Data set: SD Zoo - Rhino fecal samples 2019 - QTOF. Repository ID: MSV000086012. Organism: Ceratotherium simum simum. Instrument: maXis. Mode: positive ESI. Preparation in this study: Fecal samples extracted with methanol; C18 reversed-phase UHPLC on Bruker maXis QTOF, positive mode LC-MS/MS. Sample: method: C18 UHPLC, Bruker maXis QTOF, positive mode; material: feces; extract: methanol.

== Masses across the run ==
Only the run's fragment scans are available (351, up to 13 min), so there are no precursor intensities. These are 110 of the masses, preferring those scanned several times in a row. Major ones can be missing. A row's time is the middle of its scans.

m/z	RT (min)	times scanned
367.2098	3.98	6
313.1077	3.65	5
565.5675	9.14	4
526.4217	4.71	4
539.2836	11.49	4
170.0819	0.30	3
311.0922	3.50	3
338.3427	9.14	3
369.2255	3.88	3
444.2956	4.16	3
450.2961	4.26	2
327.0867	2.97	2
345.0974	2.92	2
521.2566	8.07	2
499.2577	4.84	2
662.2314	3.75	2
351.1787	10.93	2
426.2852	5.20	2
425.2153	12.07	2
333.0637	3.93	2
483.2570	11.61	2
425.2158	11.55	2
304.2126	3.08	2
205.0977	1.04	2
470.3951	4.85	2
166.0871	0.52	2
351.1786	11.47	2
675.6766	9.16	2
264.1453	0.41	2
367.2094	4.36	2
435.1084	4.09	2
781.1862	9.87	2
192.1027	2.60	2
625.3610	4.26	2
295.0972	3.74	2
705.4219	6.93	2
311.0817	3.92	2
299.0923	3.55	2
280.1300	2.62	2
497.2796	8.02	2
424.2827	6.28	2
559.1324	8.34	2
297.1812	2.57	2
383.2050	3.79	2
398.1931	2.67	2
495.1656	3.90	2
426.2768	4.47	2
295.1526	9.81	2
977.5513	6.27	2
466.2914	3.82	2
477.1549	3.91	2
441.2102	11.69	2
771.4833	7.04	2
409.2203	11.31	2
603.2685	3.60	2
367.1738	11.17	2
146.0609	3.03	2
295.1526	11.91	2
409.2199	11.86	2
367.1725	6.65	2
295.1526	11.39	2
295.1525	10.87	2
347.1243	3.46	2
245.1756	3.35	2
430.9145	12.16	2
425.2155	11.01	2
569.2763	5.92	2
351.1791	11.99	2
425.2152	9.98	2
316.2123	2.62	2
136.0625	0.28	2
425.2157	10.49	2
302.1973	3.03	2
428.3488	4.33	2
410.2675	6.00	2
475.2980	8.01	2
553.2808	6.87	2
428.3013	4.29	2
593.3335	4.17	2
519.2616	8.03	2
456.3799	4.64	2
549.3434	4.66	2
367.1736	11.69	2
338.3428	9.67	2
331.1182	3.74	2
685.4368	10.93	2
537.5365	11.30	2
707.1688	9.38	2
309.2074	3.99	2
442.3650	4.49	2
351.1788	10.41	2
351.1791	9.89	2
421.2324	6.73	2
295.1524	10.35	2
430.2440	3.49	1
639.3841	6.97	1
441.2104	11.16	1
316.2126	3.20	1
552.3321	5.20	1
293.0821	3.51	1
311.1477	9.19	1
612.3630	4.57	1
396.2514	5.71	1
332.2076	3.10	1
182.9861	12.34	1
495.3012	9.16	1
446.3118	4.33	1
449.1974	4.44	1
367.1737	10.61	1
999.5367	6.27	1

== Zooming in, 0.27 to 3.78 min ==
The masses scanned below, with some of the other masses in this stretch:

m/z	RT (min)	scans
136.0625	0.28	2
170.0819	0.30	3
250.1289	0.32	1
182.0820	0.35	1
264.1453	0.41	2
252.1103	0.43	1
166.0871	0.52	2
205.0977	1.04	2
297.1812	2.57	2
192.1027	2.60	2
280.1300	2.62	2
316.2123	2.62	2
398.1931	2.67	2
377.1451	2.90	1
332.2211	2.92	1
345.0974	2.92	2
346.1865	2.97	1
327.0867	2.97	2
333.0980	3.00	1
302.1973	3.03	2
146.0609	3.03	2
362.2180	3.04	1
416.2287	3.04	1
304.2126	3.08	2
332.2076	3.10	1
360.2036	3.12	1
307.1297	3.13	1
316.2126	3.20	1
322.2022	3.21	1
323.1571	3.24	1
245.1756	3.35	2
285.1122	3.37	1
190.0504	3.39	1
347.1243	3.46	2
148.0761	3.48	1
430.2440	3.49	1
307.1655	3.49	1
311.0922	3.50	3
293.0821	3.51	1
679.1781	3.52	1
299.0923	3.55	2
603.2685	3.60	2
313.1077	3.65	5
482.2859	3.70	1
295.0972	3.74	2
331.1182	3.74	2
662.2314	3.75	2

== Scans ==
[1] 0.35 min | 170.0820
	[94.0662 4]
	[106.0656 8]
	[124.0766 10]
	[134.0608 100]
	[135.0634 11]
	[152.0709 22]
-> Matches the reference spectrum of pyridoxine. Formula C8H11NO3, ion [M+H]+, structure c1nc(C)c(O)c(CO)c1CO.
Fragment ions:
  94.0662: C6H8N+
  106.0656: C7H8N+
  124.0766: C7H10NO+
  134.0608: C8H8NO+
  152.0709: C8H10NO2+

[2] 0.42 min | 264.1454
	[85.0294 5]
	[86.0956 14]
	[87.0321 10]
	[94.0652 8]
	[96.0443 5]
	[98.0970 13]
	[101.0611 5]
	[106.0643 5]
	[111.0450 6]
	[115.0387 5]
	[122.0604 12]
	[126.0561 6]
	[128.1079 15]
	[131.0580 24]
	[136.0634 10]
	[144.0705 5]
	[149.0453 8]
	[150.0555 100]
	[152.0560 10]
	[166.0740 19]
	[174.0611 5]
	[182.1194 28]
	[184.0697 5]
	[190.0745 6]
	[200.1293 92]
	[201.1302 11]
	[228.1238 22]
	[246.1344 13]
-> C11H22NO6+; most likely C11H21NO6 as [M+H]+. No structure assigned.
Fragment ions:
  85.0294: C4H5O2+
  94.0652: C6H8N+
  96.0443: C5H6NO+
  98.0970: C6H12N+
  101.0611: C5H9O2+
  111.0450: C6H7O2+
  122.0604: C7H8NO+
  126.0561: C6H8NO2+
  128.1079: C7H14NO+
  149.0453: C5H9O5+
  150.0555: C8H8NO2+
  152.0560: C4H10NO5+
  182.1194: C10H16NO2+
  200.1293: C10H18NO3+
  228.1238: C11H18NO4+
  246.1344: C11H20NO5+
Possible structures for C11H21NO6 [M+H]+ (probability):
  CC(C)CC(NCC(=O)C(O)C(O)CO)C(=O)O (0.12)
  CC(C)CC(NCC1(O)OCC(O)C1O)C(=O)O (in silico) (0.11)
  other (0.77)

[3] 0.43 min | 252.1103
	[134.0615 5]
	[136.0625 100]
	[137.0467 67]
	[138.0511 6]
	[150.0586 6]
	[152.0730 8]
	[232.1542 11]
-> C10H14N5O3+; most likely C10H13N5O3 as [M+H]+. No structure assigned.
Fragment ions:
  134.0615: C8H8NO+
  136.0625: C5H6N5+
  137.0467: C5H5N4O+

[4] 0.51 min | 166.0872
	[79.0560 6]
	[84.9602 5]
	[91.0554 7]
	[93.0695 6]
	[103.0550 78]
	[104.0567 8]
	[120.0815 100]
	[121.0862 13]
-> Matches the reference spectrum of Phenylalanine. Formula C9H11NO2, ion [M+H]+, structure NC(Cc1ccccc1)C(=O)O. Regioisomers cannot be ruled out by MS2.
Fragment ions:
  91.0554: C7H7+ benzyl/tropylium
  103.0550: C8H7+
  120.0815: C8H10N+ phenylalanine immonium

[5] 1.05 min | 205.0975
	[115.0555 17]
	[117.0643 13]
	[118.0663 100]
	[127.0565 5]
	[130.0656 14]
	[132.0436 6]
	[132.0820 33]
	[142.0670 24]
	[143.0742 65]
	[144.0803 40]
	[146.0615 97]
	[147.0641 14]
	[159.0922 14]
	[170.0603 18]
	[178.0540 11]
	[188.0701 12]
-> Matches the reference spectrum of Tryptophan. Formula C11H12N2O2, ion [M+H]+, structure NC(Cc1c[nH]c2ccccc12)C(=O)O.
Fragment ions:
  115.0555: C9H7+
  118.0663: C8H8N+
  130.0656: C9H8N+ indolylmethyl (quinolinium)
  132.0820: C9H10N+
  142.0670: C10H8N+
  143.0742: C10H9N+•
  146.0615: C9H8NO+
  159.0922: C10H11N2+ tryptophan immonium
  170.0603: C11H8NO+

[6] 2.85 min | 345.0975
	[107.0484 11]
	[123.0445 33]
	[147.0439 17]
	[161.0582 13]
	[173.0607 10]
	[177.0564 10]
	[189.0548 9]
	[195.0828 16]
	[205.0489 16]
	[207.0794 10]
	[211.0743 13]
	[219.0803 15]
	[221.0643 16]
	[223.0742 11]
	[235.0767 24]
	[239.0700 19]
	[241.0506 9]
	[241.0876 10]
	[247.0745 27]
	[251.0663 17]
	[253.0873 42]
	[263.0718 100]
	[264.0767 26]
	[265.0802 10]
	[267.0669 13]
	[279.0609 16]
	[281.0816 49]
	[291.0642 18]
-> Composition C18H17O7+; not identified further. This ion alone may not settle the call.
Fragment ions:
  123.0445: C7H7O2+
  173.0607: C11H9O2+
  177.0564: C10H9O3+
  195.0828: C14H11O+
  235.0767: C16H11O2+
  241.0506: C14H9O4+
  241.0876: C15H13O3+
  253.0873: C16H13O3+
  263.0718: C17H11O3+
  267.0669: C16H11O4+
  281.0816: C17H13O4+

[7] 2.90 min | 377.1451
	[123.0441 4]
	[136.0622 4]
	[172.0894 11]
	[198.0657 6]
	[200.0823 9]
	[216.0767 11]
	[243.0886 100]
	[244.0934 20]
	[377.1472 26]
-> [M+H]+ of C17H20N4O6. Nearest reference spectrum Riboflavin, Cc1cc2nc3c(=O)[nH]c(=O)nc-3n(CC(O)C(O)C(O)CO)c2cc1C; the fit is partial, so an isomer is as likely.
Fragment ions:
  172.0894: C12H12O+•
  200.0823: C11H10N3O+
  377.1472: precursor

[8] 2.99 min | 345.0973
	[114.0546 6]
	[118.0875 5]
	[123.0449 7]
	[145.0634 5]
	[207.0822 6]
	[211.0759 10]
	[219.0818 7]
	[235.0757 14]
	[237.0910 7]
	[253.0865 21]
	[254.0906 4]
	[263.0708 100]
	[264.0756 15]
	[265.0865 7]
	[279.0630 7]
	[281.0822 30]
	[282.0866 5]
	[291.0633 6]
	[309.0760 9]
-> C18H17O7+; most likely C18H16O7 as [M+H]+. No structure assigned.
Fragment ions:
  123.0449: C7H7O2+
  207.0822: C15H11O+
  211.0759: C14H11O2+
  219.0818: C16H11O+
  235.0757: C16H11O2+
  253.0865: C16H13O3+
  263.0708: C17H11O3+
  265.0865: C17H13O3+
  281.0822: C17H13O4+

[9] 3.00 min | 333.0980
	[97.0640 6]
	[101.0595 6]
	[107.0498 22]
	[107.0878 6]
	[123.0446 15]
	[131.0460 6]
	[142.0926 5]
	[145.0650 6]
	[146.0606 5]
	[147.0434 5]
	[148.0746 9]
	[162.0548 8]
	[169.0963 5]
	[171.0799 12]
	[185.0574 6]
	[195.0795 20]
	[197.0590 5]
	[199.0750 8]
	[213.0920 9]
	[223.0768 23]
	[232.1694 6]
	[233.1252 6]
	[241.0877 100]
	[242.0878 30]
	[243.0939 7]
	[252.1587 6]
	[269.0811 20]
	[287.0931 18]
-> C17H17O7+; most likely C17H16O7 as [M+H]+. No structure assigned.
Fragment ions:
  101.0595: C5H9O2+
  107.0498: C7H7O+
  123.0446: C7H7O2+
  145.0650: C10H9O+
  213.0920: C14H13O2+
  223.0768: C15H11O2+
  241.0877: C15H13O3+
  269.0811: C16H13O4+
  287.0931: C16H15O5+

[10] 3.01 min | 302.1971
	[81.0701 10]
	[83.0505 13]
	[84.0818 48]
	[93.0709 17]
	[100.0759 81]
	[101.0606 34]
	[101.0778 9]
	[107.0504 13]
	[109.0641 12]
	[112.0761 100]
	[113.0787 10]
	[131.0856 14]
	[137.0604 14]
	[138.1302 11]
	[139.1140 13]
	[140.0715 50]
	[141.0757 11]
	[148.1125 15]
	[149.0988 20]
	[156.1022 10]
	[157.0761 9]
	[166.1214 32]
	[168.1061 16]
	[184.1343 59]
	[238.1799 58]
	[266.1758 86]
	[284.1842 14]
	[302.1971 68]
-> Composition C15H28NO5+; not identified further.
Fragment ions:
  81.0701: C6H9+
  83.0505: C5H7O+
  84.0818: C5H10N+
  93.0709: C7H9+
  100.0759: C5H10NO+
  101.0606: C5H9O2+
  107.0504: C7H7O+
  112.0761: C6H10NO+
  131.0856: C10H11+
  137.0604: C8H9O2+
  140.0715: C7H10NO2+
  148.1125: C10H14N+
  156.1022: C8H14NO2+
  184.1343: C10H18NO2+
  266.1758: C15H24NO3+
  302.1971: precursor

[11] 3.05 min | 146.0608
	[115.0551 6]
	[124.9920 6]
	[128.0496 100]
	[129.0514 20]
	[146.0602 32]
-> Composition C9H8NO+; not identified further.
Fragment ions:
  128.0496: C9H6N+
  146.0602: precursor

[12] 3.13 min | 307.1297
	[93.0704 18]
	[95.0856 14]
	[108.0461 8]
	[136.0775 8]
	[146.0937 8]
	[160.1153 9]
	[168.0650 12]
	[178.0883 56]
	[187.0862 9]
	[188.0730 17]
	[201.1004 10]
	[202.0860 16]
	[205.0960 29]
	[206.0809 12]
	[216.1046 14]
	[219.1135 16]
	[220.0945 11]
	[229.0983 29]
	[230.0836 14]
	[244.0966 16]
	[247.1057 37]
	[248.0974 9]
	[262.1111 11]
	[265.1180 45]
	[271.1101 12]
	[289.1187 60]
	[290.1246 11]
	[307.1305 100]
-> Composition C15H19N2O5+; not identified further.
Fragment ions:
  93.0704: C7H9+
  95.0856: C7H11+
  108.0461: C6H6NO+
  136.0775: C8H10NO+
  178.0883: C10H12NO2+
  219.1135: C12H15N2O2+
  229.0983: C13H13N2O2+
  230.0836: C13H12NO3+
  271.1101: C15H15N2O3+
  289.1187: C15H17N2O4+
  307.1305: precursor

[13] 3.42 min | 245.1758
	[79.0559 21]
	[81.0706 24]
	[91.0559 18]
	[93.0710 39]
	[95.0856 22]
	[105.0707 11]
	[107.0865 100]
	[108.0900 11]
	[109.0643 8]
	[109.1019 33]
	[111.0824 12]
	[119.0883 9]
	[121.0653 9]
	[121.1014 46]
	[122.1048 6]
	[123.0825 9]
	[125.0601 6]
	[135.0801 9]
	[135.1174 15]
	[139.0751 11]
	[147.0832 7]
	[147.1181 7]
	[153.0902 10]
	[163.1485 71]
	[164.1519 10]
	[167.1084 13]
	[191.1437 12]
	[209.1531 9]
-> Composition C13H25O4+; not identified further. Likely class: Prenol lipids.
Fragment ions:
  81.0706: C6H9+
  93.0710: C7H9+
  95.0856: C7H11+
  105.0707: C8H9+
  107.0865: C8H11+
  109.1019: C8H13+
  121.0653: C8H9O+
  121.1014: C9H13+
  125.0601: C7H9O2+
  135.1174: C10H15+
  147.1181: C11H15+
  163.1485: C12H19+
  167.1084: C10H15O2+
  191.1437: C13H19O+

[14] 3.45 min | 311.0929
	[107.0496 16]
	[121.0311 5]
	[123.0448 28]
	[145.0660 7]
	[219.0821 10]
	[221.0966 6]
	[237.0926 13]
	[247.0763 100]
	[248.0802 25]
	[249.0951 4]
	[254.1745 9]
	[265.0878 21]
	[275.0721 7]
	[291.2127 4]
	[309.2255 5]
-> C18H15O5+; most likely C18H14O5 as [M+H]+. No structure assigned.
Fragment ions:
  107.0496: C7H7O+
  123.0448: C7H7O2+
  145.0660: C10H9O+
  219.0821: C16H11O+
  221.0966: C16H13O+
  237.0926: C16H13O2+
  247.0763: C17H11O2+
  265.0878: C17H13O3+
  275.0721: C18H11O3+

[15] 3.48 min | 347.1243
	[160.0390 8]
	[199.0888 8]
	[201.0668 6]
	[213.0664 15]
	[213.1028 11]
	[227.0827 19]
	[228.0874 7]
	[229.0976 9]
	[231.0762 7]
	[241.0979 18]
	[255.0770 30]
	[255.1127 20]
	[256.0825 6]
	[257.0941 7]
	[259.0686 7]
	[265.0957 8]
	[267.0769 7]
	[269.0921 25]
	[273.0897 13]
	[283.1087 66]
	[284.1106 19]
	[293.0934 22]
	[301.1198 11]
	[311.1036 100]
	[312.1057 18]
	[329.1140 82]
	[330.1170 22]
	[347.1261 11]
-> C17H19N2O6+; most likely C17H18N2O6 as [M+H]+. No structure assigned.
Fragment ions:
  199.0888: C12H11N2O+
  201.0668: C11H9N2O2+
  213.0664: C12H9N2O2+
  213.1028: C13H13N2O+
  227.0827: C13H11N2O2+
  229.0976: C13H13N2O2+
  241.0979: C14H13N2O2+
  255.0770: C14H11N2O3+
  257.0941: C14H13N2O3+
  267.0769: C15H11N2O3+
  269.0921: C12H15NO6+•
  273.0897: C14H13N2O4+
  283.1087: C16H15N2O3+
  293.0934: C17H13N2O3+
  301.1198: C16H17N2O4+
  311.1036: C17H15N2O4+
  329.1140: C17H17N2O5+
  347.1261: precursor
Possible structures for C17H18N2O6 [M+H]+ (probability):
  O=Cc1cc(CCC(=O)O)c(Cc2[nH]c(C=O)cc2CCC(=O)O)[nH]1 (0.20)
  other (0.80)

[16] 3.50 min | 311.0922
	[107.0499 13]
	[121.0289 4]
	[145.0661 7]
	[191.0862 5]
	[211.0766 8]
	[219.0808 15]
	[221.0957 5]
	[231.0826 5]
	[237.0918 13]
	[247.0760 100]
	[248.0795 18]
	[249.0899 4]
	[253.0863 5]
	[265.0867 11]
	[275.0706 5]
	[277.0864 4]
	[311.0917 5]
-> C18H15O5+; most likely C18H14O5 as [M+H]+. No structure assigned.
Fragment ions:
  107.0499: C7H7O+
  121.0289: C7H5O2+
  145.0661: C10H9O+
  191.0862: C15H11+
  211.0766: C14H11O2+
  219.0808: C16H11O+
  231.0826: C17H11O+
  237.0918: C16H13O2+
  247.0760: C17H11O2+
  253.0863: C16H13O3+
  265.0867: C17H13O3+
  275.0706: C18H11O3+
  311.0917: precursor

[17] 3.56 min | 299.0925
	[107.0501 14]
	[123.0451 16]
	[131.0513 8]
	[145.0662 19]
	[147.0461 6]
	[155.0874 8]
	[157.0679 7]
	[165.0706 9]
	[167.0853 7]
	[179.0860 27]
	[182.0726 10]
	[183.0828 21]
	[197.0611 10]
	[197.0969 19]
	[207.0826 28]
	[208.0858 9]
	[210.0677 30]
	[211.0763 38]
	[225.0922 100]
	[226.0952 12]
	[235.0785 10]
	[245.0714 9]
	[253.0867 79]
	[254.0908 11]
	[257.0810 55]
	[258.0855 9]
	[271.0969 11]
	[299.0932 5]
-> Composition C17H15O5+; not identified further.
Fragment ions:
  107.0501: C7H7O+
  123.0451: C7H7O2+
  145.0662: C10H9O+
  155.0874: C12H11+
  165.0706: C13H9+
  179.0860: C14H11+
  197.0611: C13H9O2+
  197.0969: C14H13O+
  207.0826: C15H11O+
  211.0763: C14H11O2+
  225.0922: C15H13O2+
  253.0867: C16H13O3+
  271.0969: C16H15O4+
  299.0932: precursor

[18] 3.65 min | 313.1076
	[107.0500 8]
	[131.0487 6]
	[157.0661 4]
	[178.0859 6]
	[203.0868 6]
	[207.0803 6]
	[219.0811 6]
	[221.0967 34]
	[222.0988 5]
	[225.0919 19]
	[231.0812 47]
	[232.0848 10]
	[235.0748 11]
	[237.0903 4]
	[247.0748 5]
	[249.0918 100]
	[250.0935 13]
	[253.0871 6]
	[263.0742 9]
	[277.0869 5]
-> C18H17O5+; most likely C18H16O5 as [M+H]+. No structure assigned.
Fragment ions:
  107.0500: C7H7O+
  157.0661: C11H9O+
  203.0868: C16H11+
  219.0811: C16H11O+
  221.0967: C16H13O+
  225.0919: C15H13O2+
  231.0812: C17H11O+
  249.0918: C17H13O2+
  253.0871: C16H13O3+
  277.0869: C18H13O3+

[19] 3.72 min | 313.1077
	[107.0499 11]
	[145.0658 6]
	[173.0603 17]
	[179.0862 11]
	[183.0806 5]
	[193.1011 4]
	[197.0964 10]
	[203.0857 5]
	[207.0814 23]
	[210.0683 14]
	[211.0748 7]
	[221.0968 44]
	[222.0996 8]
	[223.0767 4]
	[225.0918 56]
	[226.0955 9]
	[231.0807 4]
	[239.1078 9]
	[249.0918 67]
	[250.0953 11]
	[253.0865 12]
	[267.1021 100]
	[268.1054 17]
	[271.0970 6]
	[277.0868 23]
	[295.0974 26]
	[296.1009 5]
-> Composition C18H17O5+; not identified further.
Fragment ions:
  107.0499: C7H7O+
  145.0658: C10H9O+
  173.0603: C11H9O2+
  179.0862: C14H11+
  183.0806: C13H11O+
  197.0964: C14H13O+
  207.0814: C15H11O+
  210.0683: C14H10O2+•
  221.0968: C16H13O+
  223.0767: C15H11O2+
  225.0918: C15H13O2+
  231.0807: C17H11O+
  239.1078: C16H15O2+
  249.0918: C17H13O2+
  253.0865: C16H13O3+
  267.1021: C17H15O3+
  271.0970: C16H15O4+
  277.0868: C18H13O3+
  295.0974: C18H15O4+

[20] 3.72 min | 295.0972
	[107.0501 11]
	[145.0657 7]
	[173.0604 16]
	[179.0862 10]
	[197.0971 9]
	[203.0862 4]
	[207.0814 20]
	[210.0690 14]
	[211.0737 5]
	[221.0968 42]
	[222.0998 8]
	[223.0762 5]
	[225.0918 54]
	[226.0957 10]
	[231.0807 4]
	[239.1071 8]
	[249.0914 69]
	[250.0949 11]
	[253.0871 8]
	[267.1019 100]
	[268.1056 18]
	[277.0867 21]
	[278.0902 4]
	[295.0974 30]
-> Composition C18H15O4+; not identified further.
Fragment ions:
  107.0501: C7H7O+
  145.0657: C10H9O+
  173.0604: C11H9O2+
  179.0862: C14H11+
  197.0971: C14H13O+
  203.0862: C16H11+
  207.0814: C15H11O+
  210.0690: C14H10O2+•
  221.0968: C16H13O+
  223.0762: C15H11O2+
  225.0918: C15H13O2+
  231.0807: C17H11O+
  239.1071: C16H15O2+
  249.0914: C17H13O2+
  253.0871: C16H13O3+
  267.1019: C17H15O3+
  277.0867: C18H13O3+
  295.0974: precursor

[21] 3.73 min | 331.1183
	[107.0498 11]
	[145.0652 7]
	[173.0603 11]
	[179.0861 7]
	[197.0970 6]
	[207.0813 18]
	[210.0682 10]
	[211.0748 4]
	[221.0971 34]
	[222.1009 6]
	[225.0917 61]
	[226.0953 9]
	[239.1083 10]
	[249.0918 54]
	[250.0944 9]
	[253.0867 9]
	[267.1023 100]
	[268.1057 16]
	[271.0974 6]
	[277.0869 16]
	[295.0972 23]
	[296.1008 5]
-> C18H19O6+; most likely C18H18O6 as [M+H]+. No structure assigned.
Fragment ions:
  107.0498: C7H7O+
  145.0652: C10H9O+
  173.0603: C11H9O2+
  179.0861: C14H11+
  197.0970: C14H13O+
  207.0813: C15H11O+
  221.0971: C16H13O+
  225.0917: C15H13O2+
  239.1083: C16H15O2+
  249.0918: C17H13O2+
  253.0867: C16H13O3+
  267.1023: C17H15O3+
  271.0974: C16H15O4+
  277.0869: C18H13O3+
  295.0972: C18H15O4+

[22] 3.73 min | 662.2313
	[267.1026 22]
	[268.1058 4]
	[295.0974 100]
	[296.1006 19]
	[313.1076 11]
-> Formula only (level 4): C28H36O17, [M+NH4]+.
Fragment ions:
  267.1026: C17H15O3+
  295.0974: C18H15O4+
  313.1076: C18H17O5+

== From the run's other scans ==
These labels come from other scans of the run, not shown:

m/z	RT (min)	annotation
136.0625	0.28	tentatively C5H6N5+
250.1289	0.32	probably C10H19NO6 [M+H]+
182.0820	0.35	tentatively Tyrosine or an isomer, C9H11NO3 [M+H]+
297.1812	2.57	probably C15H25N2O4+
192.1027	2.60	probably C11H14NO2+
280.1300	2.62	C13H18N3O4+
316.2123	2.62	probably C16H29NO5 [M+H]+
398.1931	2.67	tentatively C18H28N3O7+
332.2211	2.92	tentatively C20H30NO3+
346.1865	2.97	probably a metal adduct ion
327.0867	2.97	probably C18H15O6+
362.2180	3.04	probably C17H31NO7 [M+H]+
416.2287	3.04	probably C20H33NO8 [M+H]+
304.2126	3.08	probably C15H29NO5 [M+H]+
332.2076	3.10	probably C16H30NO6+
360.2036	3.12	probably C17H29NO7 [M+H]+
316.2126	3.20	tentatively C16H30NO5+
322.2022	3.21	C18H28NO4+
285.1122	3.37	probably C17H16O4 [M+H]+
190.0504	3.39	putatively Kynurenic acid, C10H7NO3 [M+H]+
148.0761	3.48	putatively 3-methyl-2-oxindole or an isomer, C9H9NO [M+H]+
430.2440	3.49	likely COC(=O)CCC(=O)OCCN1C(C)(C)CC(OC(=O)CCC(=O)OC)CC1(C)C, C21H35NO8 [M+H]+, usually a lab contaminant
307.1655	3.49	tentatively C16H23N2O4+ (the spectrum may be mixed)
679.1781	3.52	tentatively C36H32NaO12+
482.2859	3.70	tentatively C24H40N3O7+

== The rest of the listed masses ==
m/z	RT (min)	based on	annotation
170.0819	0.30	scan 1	putatively pyridoxine, C8H11NO3 [M+H]+
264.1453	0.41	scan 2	probably C11H21NO6 [M+H]+
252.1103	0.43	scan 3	probably C10H13N5O3 [M+H]+
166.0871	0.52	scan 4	putatively Phenylalanine, C9H11NO2 [M+H]+
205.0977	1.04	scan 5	putatively Tryptophan, C11H12N2O2 [M+H]+
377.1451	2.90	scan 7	tentatively Riboflavin or an isomer, C17H20N4O6 [M+H]+
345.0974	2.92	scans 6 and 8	probably C18H16O7 [M+H]+
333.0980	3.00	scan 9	probably C17H16O7 [M+H]+
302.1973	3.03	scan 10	C15H28NO5+
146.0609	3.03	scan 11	C9H8NO+
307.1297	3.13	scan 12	C15H19N2O5+
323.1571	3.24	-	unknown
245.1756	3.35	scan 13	C13H25O4+
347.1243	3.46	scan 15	probably C17H18N2O6 [M+H]+
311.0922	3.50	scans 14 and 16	probably C18H14O5 [M+H]+
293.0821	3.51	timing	probably [M+H-H2O]+ of the molecule that gives 311.0922 (C18H14O5)
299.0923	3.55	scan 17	C17H15O5+
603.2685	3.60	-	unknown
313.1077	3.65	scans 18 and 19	probably C18H16O5 [M+H]+
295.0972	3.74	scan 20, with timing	probably [M+H-2H2O]+ of the molecule that gives 331.1182 (C18H18O6)
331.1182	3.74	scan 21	probably C18H18O6 [M+H]+
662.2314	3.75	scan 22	probably C28H36O17 [M+NH4]+

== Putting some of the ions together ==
- At 3.50 min, 2 masses probably come from one molecule, C18H14O5: 311.0922 [M+H]+ and 293.0821 [M+H-H2O]+.
- At 3.74 min, 2 masses probably come from one molecule, C18H18O6: 331.1182 [M+H]+ and 295.0972 [M+H-2H2O]+.